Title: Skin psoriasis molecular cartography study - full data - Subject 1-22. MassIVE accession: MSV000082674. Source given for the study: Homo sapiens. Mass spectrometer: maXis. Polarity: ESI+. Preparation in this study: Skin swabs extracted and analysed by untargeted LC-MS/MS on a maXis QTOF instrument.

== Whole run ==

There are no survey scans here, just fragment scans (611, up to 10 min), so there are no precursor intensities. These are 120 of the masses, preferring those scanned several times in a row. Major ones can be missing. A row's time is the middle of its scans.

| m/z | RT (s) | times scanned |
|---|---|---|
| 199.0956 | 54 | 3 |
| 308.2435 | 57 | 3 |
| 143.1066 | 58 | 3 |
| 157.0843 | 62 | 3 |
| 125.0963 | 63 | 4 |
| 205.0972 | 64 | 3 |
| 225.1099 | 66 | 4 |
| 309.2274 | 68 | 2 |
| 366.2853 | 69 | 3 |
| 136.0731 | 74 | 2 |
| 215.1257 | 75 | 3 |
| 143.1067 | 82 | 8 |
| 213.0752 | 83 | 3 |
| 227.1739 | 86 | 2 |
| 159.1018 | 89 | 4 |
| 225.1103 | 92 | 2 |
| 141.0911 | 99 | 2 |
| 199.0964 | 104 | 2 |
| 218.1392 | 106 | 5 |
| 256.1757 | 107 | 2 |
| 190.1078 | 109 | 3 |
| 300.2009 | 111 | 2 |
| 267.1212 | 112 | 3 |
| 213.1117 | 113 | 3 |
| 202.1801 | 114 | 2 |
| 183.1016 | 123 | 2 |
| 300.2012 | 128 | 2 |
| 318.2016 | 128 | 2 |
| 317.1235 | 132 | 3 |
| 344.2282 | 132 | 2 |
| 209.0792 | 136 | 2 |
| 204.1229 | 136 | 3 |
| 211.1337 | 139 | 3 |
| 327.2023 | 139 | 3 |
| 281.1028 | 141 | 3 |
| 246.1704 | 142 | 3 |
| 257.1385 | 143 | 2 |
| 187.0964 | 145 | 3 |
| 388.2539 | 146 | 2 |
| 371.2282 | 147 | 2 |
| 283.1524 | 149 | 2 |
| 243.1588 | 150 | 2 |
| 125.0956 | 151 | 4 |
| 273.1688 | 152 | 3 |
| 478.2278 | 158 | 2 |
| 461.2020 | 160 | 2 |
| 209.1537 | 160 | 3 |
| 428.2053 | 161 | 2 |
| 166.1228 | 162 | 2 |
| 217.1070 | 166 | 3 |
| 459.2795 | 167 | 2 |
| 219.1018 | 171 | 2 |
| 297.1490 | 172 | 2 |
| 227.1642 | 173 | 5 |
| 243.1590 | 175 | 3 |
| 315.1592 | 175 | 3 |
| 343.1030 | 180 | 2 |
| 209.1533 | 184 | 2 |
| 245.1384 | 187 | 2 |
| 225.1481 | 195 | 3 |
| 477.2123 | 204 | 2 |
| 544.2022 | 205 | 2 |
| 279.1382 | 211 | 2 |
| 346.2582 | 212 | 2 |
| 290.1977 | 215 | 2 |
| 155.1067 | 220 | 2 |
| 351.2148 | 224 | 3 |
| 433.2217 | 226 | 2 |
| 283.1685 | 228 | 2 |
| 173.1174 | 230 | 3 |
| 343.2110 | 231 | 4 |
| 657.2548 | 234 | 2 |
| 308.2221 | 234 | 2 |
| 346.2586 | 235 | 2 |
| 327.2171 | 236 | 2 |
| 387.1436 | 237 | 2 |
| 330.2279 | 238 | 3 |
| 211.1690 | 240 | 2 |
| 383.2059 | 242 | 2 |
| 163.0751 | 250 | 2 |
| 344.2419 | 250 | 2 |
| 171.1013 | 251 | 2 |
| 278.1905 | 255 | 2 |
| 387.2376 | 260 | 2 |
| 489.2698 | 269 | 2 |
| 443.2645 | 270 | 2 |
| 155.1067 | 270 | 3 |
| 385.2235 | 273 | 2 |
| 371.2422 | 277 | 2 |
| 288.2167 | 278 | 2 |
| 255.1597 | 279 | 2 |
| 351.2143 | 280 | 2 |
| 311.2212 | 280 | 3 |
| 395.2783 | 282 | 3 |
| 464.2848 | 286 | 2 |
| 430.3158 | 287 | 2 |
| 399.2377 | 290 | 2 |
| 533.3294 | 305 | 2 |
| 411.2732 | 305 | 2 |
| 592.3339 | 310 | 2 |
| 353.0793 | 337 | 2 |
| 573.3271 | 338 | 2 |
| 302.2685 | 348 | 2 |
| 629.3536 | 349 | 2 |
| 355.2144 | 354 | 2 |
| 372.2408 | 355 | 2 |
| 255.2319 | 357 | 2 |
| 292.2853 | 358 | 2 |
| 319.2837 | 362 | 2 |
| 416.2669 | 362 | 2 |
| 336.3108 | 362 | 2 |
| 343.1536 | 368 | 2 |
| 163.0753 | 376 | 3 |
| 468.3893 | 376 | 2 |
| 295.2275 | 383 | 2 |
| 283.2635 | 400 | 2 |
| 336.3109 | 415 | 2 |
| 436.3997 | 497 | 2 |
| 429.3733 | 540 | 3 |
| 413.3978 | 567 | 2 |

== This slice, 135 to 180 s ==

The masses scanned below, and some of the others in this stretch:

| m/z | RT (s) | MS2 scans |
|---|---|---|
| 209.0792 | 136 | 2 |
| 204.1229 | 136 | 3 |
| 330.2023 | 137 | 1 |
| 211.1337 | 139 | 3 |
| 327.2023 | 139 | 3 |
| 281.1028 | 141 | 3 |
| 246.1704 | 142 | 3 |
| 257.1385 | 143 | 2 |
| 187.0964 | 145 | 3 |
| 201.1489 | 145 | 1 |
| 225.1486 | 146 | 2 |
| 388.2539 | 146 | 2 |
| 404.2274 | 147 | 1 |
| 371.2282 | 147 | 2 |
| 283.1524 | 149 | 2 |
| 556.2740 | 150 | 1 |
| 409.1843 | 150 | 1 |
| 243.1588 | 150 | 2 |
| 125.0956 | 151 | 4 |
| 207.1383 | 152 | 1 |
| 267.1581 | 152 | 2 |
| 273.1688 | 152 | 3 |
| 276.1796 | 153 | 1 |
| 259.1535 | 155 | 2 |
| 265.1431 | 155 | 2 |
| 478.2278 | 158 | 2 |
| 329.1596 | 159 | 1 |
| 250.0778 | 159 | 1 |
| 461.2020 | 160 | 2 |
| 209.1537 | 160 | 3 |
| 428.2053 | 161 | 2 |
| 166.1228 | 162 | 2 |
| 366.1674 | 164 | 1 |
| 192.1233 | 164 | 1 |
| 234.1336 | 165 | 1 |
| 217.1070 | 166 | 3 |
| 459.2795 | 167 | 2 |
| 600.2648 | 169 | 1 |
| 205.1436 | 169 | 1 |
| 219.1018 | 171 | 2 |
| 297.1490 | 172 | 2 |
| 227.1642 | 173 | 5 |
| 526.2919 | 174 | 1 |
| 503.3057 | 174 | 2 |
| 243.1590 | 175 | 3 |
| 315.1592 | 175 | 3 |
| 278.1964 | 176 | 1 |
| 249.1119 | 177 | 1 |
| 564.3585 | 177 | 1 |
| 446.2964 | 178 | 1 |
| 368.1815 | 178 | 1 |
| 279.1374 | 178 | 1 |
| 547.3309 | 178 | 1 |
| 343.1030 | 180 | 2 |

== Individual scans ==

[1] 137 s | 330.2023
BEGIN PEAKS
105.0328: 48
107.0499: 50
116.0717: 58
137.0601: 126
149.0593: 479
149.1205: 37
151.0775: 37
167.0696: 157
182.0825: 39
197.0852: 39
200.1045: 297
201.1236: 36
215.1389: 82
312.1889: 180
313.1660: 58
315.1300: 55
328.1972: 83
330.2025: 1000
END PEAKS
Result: Tentative composition C18H29NNaO3+. A better scan would help confirm this. Confidence 0.79.
Peak assignments: m/z 105.0328 C7H5O+; m/z 107.0499 C7H7O+; m/z 137.0601 C8H9O2+; m/z 149.0593 C9H9O2+; m/z 167.0696 C9H11O3+; m/z 200.1045 C11H15NNaO+; m/z 201.1236 C12H18NaO+; m/z 215.1389 C13H20NaO+; m/z 330.2025 C18H29NNaO3+ precursor

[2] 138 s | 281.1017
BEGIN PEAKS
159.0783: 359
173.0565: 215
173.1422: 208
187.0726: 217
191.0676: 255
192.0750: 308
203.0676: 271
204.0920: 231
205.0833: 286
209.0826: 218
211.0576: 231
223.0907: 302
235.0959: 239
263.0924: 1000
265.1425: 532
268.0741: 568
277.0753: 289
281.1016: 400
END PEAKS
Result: Tentative composition C14H17O6+.

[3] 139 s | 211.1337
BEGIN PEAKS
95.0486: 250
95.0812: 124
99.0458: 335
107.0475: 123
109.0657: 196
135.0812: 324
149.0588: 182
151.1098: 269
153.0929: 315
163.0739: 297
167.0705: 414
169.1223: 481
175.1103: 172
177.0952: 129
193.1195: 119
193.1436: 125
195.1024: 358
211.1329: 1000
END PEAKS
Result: Likely formula C12H18O3 ([M+H]+, ion C12H19O3+).

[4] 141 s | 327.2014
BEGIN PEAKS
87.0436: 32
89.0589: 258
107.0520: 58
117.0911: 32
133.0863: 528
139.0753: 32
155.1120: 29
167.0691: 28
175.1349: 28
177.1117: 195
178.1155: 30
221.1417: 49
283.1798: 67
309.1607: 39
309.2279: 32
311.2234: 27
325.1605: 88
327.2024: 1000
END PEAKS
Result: Tentatively heptaethylene glycol, OCCOCCOCCOCCOCCOCCOCCO (C14H30O8, [M+H]+). A better scan would help confirm this. Confidence 0.57.
Peak assignments: m/z 87.0436 C4H7O2+; m/z 89.0589 C4H9O2+; m/z 117.0911 C6H13O2+; m/z 133.0863 C6H13O3+; m/z 139.0753 C8H11O2+; m/z 167.0691 C9H11O3+; m/z 177.1117 C8H17O4+; m/z 327.2024 C14H31O8+ precursor
Possible structures for C14H30O8 [M+H]+ (probability): 57% heptaethylene glycol, OCCOCCOCCOCCOCCOCCOCCO; 43% none of these

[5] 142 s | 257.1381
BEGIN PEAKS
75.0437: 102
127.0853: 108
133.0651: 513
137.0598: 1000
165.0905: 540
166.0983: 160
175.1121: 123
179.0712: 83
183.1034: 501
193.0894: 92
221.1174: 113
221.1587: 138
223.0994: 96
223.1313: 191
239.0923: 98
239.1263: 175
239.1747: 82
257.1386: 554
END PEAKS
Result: Likely formula C13H20O5 ([M+H]+, ion C13H21O5+). Confidence 0.75.
Peak assignments: m/z 75.0437 C3H7O2+; m/z 133.0651 C9H9O+; m/z 137.0598 C8H9O2+; m/z 165.0905 C10H13O2+ loss of C3H8O3; m/z 166.0983 C10H14O2+•; m/z 175.1121 C12H15O+; m/z 179.0712 C10H11O3+; m/z 221.1174 C13H17O3+ loss of 2 H2O; m/z 239.1263 C13H19O4+ loss of H2O; m/z 257.1386 C13H21O5+ precursor

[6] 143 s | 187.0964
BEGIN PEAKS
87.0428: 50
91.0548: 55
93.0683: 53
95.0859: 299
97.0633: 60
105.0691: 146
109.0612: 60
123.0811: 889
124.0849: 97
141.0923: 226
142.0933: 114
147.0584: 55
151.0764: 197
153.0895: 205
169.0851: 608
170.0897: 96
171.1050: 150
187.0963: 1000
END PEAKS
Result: Likely formula C9H14O4 ([M+H]+, ion C9H15O4+). Confidence 0.88.
Peak assignments: m/z 87.0428 C4H7O2+; m/z 91.0548 C7H7+; m/z 95.0859 C7H11+ loss of C2H4O4; m/z 105.0691 C8H9+; m/z 123.0811 C8H11O+ loss of CH2O2 + H2O; m/z 169.0851 C9H13O3+ loss of H2O; m/z 187.0963 C9H15O4+ precursor

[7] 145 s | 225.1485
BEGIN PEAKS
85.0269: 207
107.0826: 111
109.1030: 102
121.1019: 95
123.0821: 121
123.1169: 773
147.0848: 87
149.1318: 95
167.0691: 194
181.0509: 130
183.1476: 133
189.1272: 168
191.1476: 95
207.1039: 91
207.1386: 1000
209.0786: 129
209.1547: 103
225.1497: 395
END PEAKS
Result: Likely formula C13H20O3 ([M+H]+, ion C13H21O3+). Confidence 0.94.
Peak assignments: m/z 121.1019 C9H13+; m/z 123.1169 C9H15+; m/z 149.1318 C11H17+ loss of C2H4O3; m/z 167.0691 C9H11O3+ loss of C4H10; m/z 189.1272 C13H17O+ loss of 2 H2O; m/z 207.1386 C13H19O2+ loss of H2O; m/z 225.1497 C13H21O3+ precursor
Possible structures for C13H20O3 [M+H]+ (probability): 5% CC(=O)CC(=O)C1=C(C)CC(O)CC1(C)C; 3% CC(=O)C=CC(=O)C1(C)CC(O)CC1(C)C; 3% CC1=CC(=O)C2C(C)(C)CC(O)CC2(C)O1 (in silico); 89% none of these

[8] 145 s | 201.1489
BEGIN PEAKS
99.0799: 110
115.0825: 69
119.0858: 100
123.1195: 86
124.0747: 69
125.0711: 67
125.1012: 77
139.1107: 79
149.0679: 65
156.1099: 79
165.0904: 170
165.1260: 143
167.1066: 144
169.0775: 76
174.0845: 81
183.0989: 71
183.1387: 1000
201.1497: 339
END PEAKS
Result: Likely formula C11H20O3 ([M+H]+, ion C11H21O3+). Confidence 0.81.
Peak assignments: m/z 99.0799 C6H11O+; m/z 119.0858 C9H11+; m/z 139.1107 C9H15O+ loss of C2H6O2; m/z 165.1260 C11H17O+ loss of 2 H2O; m/z 167.1066 C10H15O2+; m/z 183.1387 C11H19O2+ loss of H2O; m/z 201.1497 C11H21O3+ precursor
Possible structures for C11H20O3 [M+H]+ (probability): 9% 9-acetyl pelargonic acid, CC(=O)CCCCCCCCC(=O)O; 3% 5-hydroxy-4,4-dimethyl-6-(2-methylpropyl)oxan-2-one, CC(C)CC1OC(=O)CC(C)(C)C1O; 88% none of these

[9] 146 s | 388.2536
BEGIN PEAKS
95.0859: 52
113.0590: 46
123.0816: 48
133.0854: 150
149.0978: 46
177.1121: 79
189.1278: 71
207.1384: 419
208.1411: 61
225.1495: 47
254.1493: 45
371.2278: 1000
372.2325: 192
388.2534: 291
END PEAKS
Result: Likely Octaethylene glycol, OCCOCCOCCOCCOCCOCCOCCOCCO (C16H34O9, [M+NH4]+). Confidence 0.84.
Peak assignments: m/z 95.0859 C7H11+; m/z 113.0590 C6H9O2+; m/z 133.0854 C6H13O3+ (piece *CCOCCOCCO); m/z 177.1121 C8H17O4+ (piece *CCOCCOCCOCCO); m/z 189.1278 C13H17O+; m/z 207.1384 C13H19O2+; m/z 225.1495 C13H21O3+; m/z 371.2278 C16H35O9+ loss of NH3; m/z 388.2534 C16H38NO9+ precursor
Possible structures for C16H34O9 [M+NH4]+ (probability): 84% Octaethylene glycol, OCCOCCOCCOCCOCCOCCOCCOCCO; 16% none of these

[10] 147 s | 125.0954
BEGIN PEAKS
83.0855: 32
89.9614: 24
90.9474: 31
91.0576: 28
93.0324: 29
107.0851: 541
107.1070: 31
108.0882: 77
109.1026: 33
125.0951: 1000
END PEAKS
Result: Ion formula C8H13O+; adduct and structure open. Confidence 0.96.
Peak assignments: m/z 83.0855 C6H11+ loss of C2H2O; m/z 107.0851 C8H11+ loss of H2O; m/z 125.0951 C8H13O+ precursor

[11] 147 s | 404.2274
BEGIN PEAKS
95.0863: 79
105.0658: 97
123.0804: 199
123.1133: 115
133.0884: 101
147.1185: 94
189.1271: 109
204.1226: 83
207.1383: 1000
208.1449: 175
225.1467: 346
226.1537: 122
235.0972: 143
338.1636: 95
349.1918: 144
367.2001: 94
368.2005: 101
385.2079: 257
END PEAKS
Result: Tentative composition C19H34NO8+. Confidence 0.57.
Peak assignments: m/z 95.0863 C7H11+; m/z 123.0804 C8H11O+; m/z 189.1271 C13H17O+; m/z 204.1226 C9H18NO4+; m/z 207.1383 C13H19O2+; m/z 208.1449 C13H20O2+•; m/z 225.1467 C13H21O3+; m/z 385.2079 C19H31NO7+•

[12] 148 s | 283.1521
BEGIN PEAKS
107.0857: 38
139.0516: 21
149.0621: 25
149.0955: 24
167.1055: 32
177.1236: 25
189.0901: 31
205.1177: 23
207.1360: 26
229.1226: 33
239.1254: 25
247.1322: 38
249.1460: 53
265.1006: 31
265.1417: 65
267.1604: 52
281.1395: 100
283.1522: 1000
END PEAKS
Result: Tentative composition C15H23O5+. A better scan would help confirm this.

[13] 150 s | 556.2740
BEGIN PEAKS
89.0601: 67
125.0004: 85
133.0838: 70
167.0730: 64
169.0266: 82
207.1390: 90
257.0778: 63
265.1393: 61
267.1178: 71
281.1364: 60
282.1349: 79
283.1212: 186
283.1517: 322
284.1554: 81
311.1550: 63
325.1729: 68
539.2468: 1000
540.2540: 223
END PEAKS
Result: Mass differences fit NH3 to 539.2468. Small ions: 89.0601 C4H9O2+. Formula candidates: C22H42N3O13+, score 0.11.

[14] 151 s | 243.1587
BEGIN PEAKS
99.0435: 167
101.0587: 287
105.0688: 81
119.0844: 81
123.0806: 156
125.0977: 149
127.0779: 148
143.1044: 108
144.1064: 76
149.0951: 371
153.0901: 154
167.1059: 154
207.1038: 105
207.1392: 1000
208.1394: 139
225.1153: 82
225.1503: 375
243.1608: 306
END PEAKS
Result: Ion formula C13H23O4+; adduct and structure open. Another ion of the same compound would help confirm this. Confidence 0.96.
Peak assignments: m/z 99.0435 C5H7O2+; m/z 101.0587 C5H9O2+; m/z 105.0688 C8H9+; m/z 119.0844 C9H11+; m/z 123.0806 C8H11O+; m/z 149.0951 C10H13O+; m/z 153.0901 C9H13O2+ loss of C4H10O2; m/z 167.1059 C10H15O2+ loss of C3H8O2; m/z 207.1392 C13H19O2+ loss of 2 H2O; m/z 243.1608 C13H23O4+ precursor

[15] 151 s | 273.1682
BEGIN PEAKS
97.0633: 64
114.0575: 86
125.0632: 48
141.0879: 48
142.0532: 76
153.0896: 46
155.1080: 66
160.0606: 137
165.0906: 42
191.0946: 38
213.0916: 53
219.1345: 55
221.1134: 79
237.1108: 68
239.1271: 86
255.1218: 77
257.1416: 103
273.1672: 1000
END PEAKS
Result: Unknown.

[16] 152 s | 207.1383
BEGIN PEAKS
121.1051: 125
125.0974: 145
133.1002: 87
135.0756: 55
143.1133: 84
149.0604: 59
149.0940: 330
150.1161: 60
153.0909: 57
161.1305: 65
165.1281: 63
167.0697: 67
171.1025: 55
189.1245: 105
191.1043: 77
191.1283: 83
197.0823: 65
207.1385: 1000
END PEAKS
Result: Ion formula C13H19O2+; adduct and structure open.

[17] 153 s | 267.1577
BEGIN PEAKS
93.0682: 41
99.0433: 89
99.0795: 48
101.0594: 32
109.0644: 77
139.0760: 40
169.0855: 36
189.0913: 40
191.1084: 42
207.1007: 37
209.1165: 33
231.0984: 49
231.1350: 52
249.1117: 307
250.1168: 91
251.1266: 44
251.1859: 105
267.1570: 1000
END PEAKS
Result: Ion formula C15H23O4+; adduct and structure open. A better scan would help confirm this.

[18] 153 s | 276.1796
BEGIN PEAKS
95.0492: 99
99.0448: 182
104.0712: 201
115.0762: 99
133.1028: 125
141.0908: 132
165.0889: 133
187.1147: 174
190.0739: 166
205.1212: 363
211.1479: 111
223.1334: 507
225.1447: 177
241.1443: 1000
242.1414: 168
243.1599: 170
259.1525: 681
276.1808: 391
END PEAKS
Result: Tentative composition C13H26NO5+. Confidence 0.88.
Peak assignments: m/z 95.0492 C6H7O+; m/z 99.0448 C5H7O2+; m/z 104.0712 C4H10NO2+; m/z 115.0762 C6H11O2+; m/z 141.0908 C8H13O2+; m/z 205.1212 C13H17O2+; m/z 223.1334 C13H19O3+ loss of 2 H2O + NH3; m/z 241.1443 C13H21O4+ loss of H2O + NH3; m/z 259.1525 C13H23O5+ loss of NH3; m/z 276.1808 C13H26NO5+ precursor

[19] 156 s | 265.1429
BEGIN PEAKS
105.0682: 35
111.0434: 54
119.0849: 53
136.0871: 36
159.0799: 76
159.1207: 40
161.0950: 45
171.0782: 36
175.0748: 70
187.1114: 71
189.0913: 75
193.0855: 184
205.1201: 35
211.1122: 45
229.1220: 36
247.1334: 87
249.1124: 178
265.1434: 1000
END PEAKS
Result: Ion formula C15H21O4+; adduct and structure open. Confidence 1.00.
Peak assignments: m/z 111.0434 C6H7O2+; m/z 119.0849 C9H11+; m/z 136.0871 C9H12O+•; m/z 159.0799 C11H11O+; m/z 161.0950 C11H13O+; m/z 175.0748 C11H11O2+ loss of C4H10O2; m/z 187.1114 C13H15O+ loss of C2H6O3; m/z 189.0913 C12H13O2+ loss of C3H8O2; m/z 193.0855 C11H13O3+ loss of C4H8O; m/z 211.1122 C15H15O+ loss of 3 H2O; m/z 229.1220 C15H17O2+ loss of 2 H2O; m/z 247.1334 C15H19O3+ loss of H2O; m/z 249.1124 C14H17O4+ loss of CH4; m/z 265.1434 C15H21O4+ precursor

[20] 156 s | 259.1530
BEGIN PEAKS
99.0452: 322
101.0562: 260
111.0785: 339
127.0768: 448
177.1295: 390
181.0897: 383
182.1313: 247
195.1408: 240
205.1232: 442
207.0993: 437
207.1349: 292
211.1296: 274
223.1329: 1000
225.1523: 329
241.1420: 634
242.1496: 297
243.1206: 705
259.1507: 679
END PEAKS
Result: Mass differences fit H2O to 241.1420, 2 H2O to 223.1329. Formula candidates: C13H23O5+, score 0.75. The first would be C13H22O5 as [M+H]+. If C13H23O5+: fragment formulas: 243.1206 C12H19O5+, 241.1420 C13H21O4+, 223.1329 C13H19O3+, 205.1232 C13H17O2+.

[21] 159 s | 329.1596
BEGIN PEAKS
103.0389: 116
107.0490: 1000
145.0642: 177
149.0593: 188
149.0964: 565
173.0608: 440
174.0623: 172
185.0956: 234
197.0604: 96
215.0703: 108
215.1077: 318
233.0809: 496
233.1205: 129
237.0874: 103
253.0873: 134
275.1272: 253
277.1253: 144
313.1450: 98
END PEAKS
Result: Likely formula C16H24O7 ([M+H]+, ion C16H25O7+). Confidence 0.96.
Peak assignments: m/z 103.0389 C4H7O3+; m/z 107.0490 C7H7O+; m/z 145.0642 C10H9O+; m/z 149.0593 C9H9O2+; m/z 149.0964 C10H13O+; m/z 185.0956 C13H13O+; m/z 197.0604 C13H9O2+; m/z 215.0703 C13H11O3+; m/z 215.1077 C14H15O2+; m/z 233.0809 C13H13O4+; m/z 275.1272 C16H19O4+ loss of 3 H2O
Possible structures for C16H24O7 [M+H]+ (probability): 24% Rhododendrin, CC(CCc1ccc(O)cc1)OC1OC(CO)C(O)C(O)C1O; 3% CC(O)CCc1ccc(OC2OC(CO)C(O)C(O)C2O)cc1; 73% none of these

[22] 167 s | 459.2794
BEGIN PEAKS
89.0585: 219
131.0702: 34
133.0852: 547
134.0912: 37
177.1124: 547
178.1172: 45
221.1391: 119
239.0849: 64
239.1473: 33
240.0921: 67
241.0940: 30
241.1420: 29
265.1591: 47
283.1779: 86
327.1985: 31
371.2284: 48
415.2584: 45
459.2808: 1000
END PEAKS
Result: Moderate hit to decaethylene glycol, C(COCCOCCOCCOCCO)OCCOCCOCCOCCOCCO; C20H42O11 as [M+H]+. The formula is firmer than the structure.
Peak assignments: m/z 89.0585 C4H9O2+; m/z 131.0702 C6H11O3+; m/z 133.0852 C6H13O3+; m/z 177.1124 C8H17O4+; m/z 221.1391 C10H21O5+; m/z 239.1473 C10H23O6+; m/z 327.1985 C14H31O8+; m/z 371.2284 C16H35O9+ loss of C4H8O2; m/z 459.2808 C20H43O11+ precursor

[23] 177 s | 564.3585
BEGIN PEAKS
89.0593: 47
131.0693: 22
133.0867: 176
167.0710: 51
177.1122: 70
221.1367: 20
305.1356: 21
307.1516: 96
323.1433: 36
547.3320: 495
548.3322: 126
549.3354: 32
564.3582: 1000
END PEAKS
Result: [M+NH4]+ of C24H50O13: dodecaethylene glycol, OCCOCCOCCOCCOCCOCCOCCOCCOCCOCCOCCOCCO. Confidence 0.92.
Peak assignments: m/z 89.0593 C4H9O2+ (piece *CCOCCO); m/z 131.0693 C6H11O3+; m/z 133.0867 C6H13O3+ (piece *CCOCCOCCO); m/z 167.0710 C9H11O3+; m/z 177.1122 C8H17O4+ (piece *CCOCCOCCOCCO); m/z 221.1367 C10H21O5+ (piece *CCOCCOCCOCCOCCO); m/z 305.1356 C17H21O5+; m/z 307.1516 C17H23O5+; m/z 547.3320 C24H51O13+ loss of NH3; m/z 564.3582 C24H54NO13+ precursor
Possible structures for C24H50O13 [M+NH4]+ (probability): 92% dodecaethylene glycol, OCCOCCOCCOCCOCCOCCOCCOCCOCCOCCOCCOCCO; 8% none of these

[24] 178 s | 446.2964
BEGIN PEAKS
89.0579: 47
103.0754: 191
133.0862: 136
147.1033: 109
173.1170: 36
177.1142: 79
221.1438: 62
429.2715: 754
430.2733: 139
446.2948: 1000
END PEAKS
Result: Likely formula C19H40O10 ([M+NH4]+, ion C19H44NO10+). Confidence 0.93. Likely class: Organooxygen compounds.
Peak assignments: m/z 103.0754 C5H11O2+; m/z 133.0862 C6H13O3+; m/z 173.1170 C9H17O3+; m/z 177.1142 C11H15NO+•; m/z 429.2715 C19H41O10+ loss of NH3; m/z 446.2948 C19H44NO10+ precursor
Possible structures for C19H40O10 [M+NH4]+ (probability): 51% nonaethylene glycol monomethyl ether, COCCOCCOCCOCCOCCOCCOCCOCCOCCO; 3% CC(CO)OCCOCCOCCOCCOCCOCCOCCOCCO (in silico); 46% none of these

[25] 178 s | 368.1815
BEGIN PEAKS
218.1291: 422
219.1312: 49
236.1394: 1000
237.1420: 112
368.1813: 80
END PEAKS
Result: Likely formula C17H25N3O6 ([M+H]+, ion C17H26N3O6+). Confidence 0.92.
Peak assignments: m/z 218.1291 C12H16N3O+; m/z 236.1394 C12H18N3O2+; m/z 368.1813 C17H26N3O6+ precursor
Possible structures for C17H25N3O6 [M+H]+ (probability): 15% CCCCCC(O)c1cnc2ccn(C3OC(CO)C(O)C3O)c(=O)n12 (in silico); 85% none of these

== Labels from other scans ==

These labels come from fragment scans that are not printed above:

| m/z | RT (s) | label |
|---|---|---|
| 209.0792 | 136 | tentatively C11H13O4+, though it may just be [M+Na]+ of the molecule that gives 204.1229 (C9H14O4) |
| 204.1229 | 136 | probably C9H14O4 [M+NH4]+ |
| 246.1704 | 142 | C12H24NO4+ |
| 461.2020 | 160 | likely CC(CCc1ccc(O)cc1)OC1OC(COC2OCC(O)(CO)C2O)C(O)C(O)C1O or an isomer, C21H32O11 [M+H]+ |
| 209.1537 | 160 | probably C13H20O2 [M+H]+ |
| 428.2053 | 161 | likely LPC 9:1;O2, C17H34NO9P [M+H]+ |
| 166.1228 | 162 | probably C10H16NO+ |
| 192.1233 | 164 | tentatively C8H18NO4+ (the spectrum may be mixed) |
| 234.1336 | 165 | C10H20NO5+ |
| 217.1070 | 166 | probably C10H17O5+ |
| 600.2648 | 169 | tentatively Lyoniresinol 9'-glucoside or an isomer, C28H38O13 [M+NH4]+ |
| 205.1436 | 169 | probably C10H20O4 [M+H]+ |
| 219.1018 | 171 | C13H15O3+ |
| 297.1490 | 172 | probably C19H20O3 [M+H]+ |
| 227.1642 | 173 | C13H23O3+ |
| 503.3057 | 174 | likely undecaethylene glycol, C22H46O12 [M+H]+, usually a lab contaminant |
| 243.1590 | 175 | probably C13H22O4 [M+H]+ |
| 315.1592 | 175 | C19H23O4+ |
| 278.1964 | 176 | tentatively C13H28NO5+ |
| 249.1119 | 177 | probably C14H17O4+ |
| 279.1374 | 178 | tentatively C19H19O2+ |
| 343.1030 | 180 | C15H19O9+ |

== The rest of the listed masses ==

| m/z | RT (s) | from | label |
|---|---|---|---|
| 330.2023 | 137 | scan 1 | tentatively C18H29NNaO3+ |
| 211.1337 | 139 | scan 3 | probably C12H18O3 [M+H]+ |
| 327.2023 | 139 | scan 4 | tentatively heptaethylene glycol, C14H30O8 [M+H]+, usually a lab contaminant |
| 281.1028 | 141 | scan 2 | tentatively C14H17O6+ |
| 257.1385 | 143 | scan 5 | probably C13H20O5 [M+H]+ |
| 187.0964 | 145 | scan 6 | probably C9H14O4 [M+H]+ |
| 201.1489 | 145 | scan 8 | probably C11H20O3 [M+H]+ |
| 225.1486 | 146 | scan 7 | probably C13H20O3 [M+H]+ |
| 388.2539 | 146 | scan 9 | likely Octaethylene glycol, C16H34O9 [M+NH4]+, usually a lab contaminant |
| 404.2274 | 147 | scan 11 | tentatively C19H34NO8+ |
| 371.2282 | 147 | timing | probably [M+H]+ of the molecule that gives 388.2539 (likely Octaethylene glycol), usually a lab contaminant |
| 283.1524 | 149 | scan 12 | tentatively C15H23O5+ |
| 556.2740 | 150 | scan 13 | no label |
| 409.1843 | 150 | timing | probably [M+K]+ of the molecule that gives 388.2539 (likely Octaethylene glycol), usually a lab contaminant |
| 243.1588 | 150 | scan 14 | probably C13H23O4+ |
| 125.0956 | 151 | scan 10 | C8H13O+ |
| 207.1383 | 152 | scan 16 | probably C13H19O2+ |
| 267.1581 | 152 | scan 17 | probably C15H23O4+ |
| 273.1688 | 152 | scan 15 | no label |
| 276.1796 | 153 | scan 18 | tentatively C13H26NO5+ |
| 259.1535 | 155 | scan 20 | no label |
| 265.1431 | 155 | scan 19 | C15H21O4+ |
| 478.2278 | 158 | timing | probably [M+NH4]+ of the molecule that gives 461.2020 (C21H32O11) |
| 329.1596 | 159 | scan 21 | probably C16H24O7 [M+H]+ |
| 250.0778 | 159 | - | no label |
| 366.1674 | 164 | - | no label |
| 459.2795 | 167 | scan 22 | tentatively decaethylene glycol or an isomer, C20H42O11 [M+H]+, usually a lab contaminant |
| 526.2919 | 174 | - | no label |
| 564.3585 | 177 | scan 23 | dodecaethylene glycol, C24H50O13 [M+NH4]+, usually a lab contaminant |
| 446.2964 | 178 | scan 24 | probably C19H40O10 [M+NH4]+, in a PEG-type series, so probably a contaminant |
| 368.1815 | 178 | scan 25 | probably C17H25N3O6 [M+H]+ |
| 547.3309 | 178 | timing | probably [M+H]+ of the molecule that gives 564.3585 (dodecaethylene glycol), usually a lab contaminant |

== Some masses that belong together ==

- At 146 s, 3 masses probably come from one molecule, likely Octaethylene glycol (C16H34O9), usually a lab contaminant: 388.2539 [M+NH4]+, 371.2282 [M+H]+ and 409.1843 [M+K]+.
- At 160 s, 2 masses probably come from one molecule, likely CC(CCc1ccc(O)cc1)OC1OC(COC2OCC(O)(CO)C2O)C(O)C(O)C1O or an isomer (C21H32O11): 461.2020 [M+H]+ and 478.2278 [M+NH4]+.
- At 177 s, 2 masses probably come from one molecule, dodecaethylene glycol (C24H50O13), usually a lab contaminant: 564.3585 [M+NH4]+ and 547.3309 [M+H]+.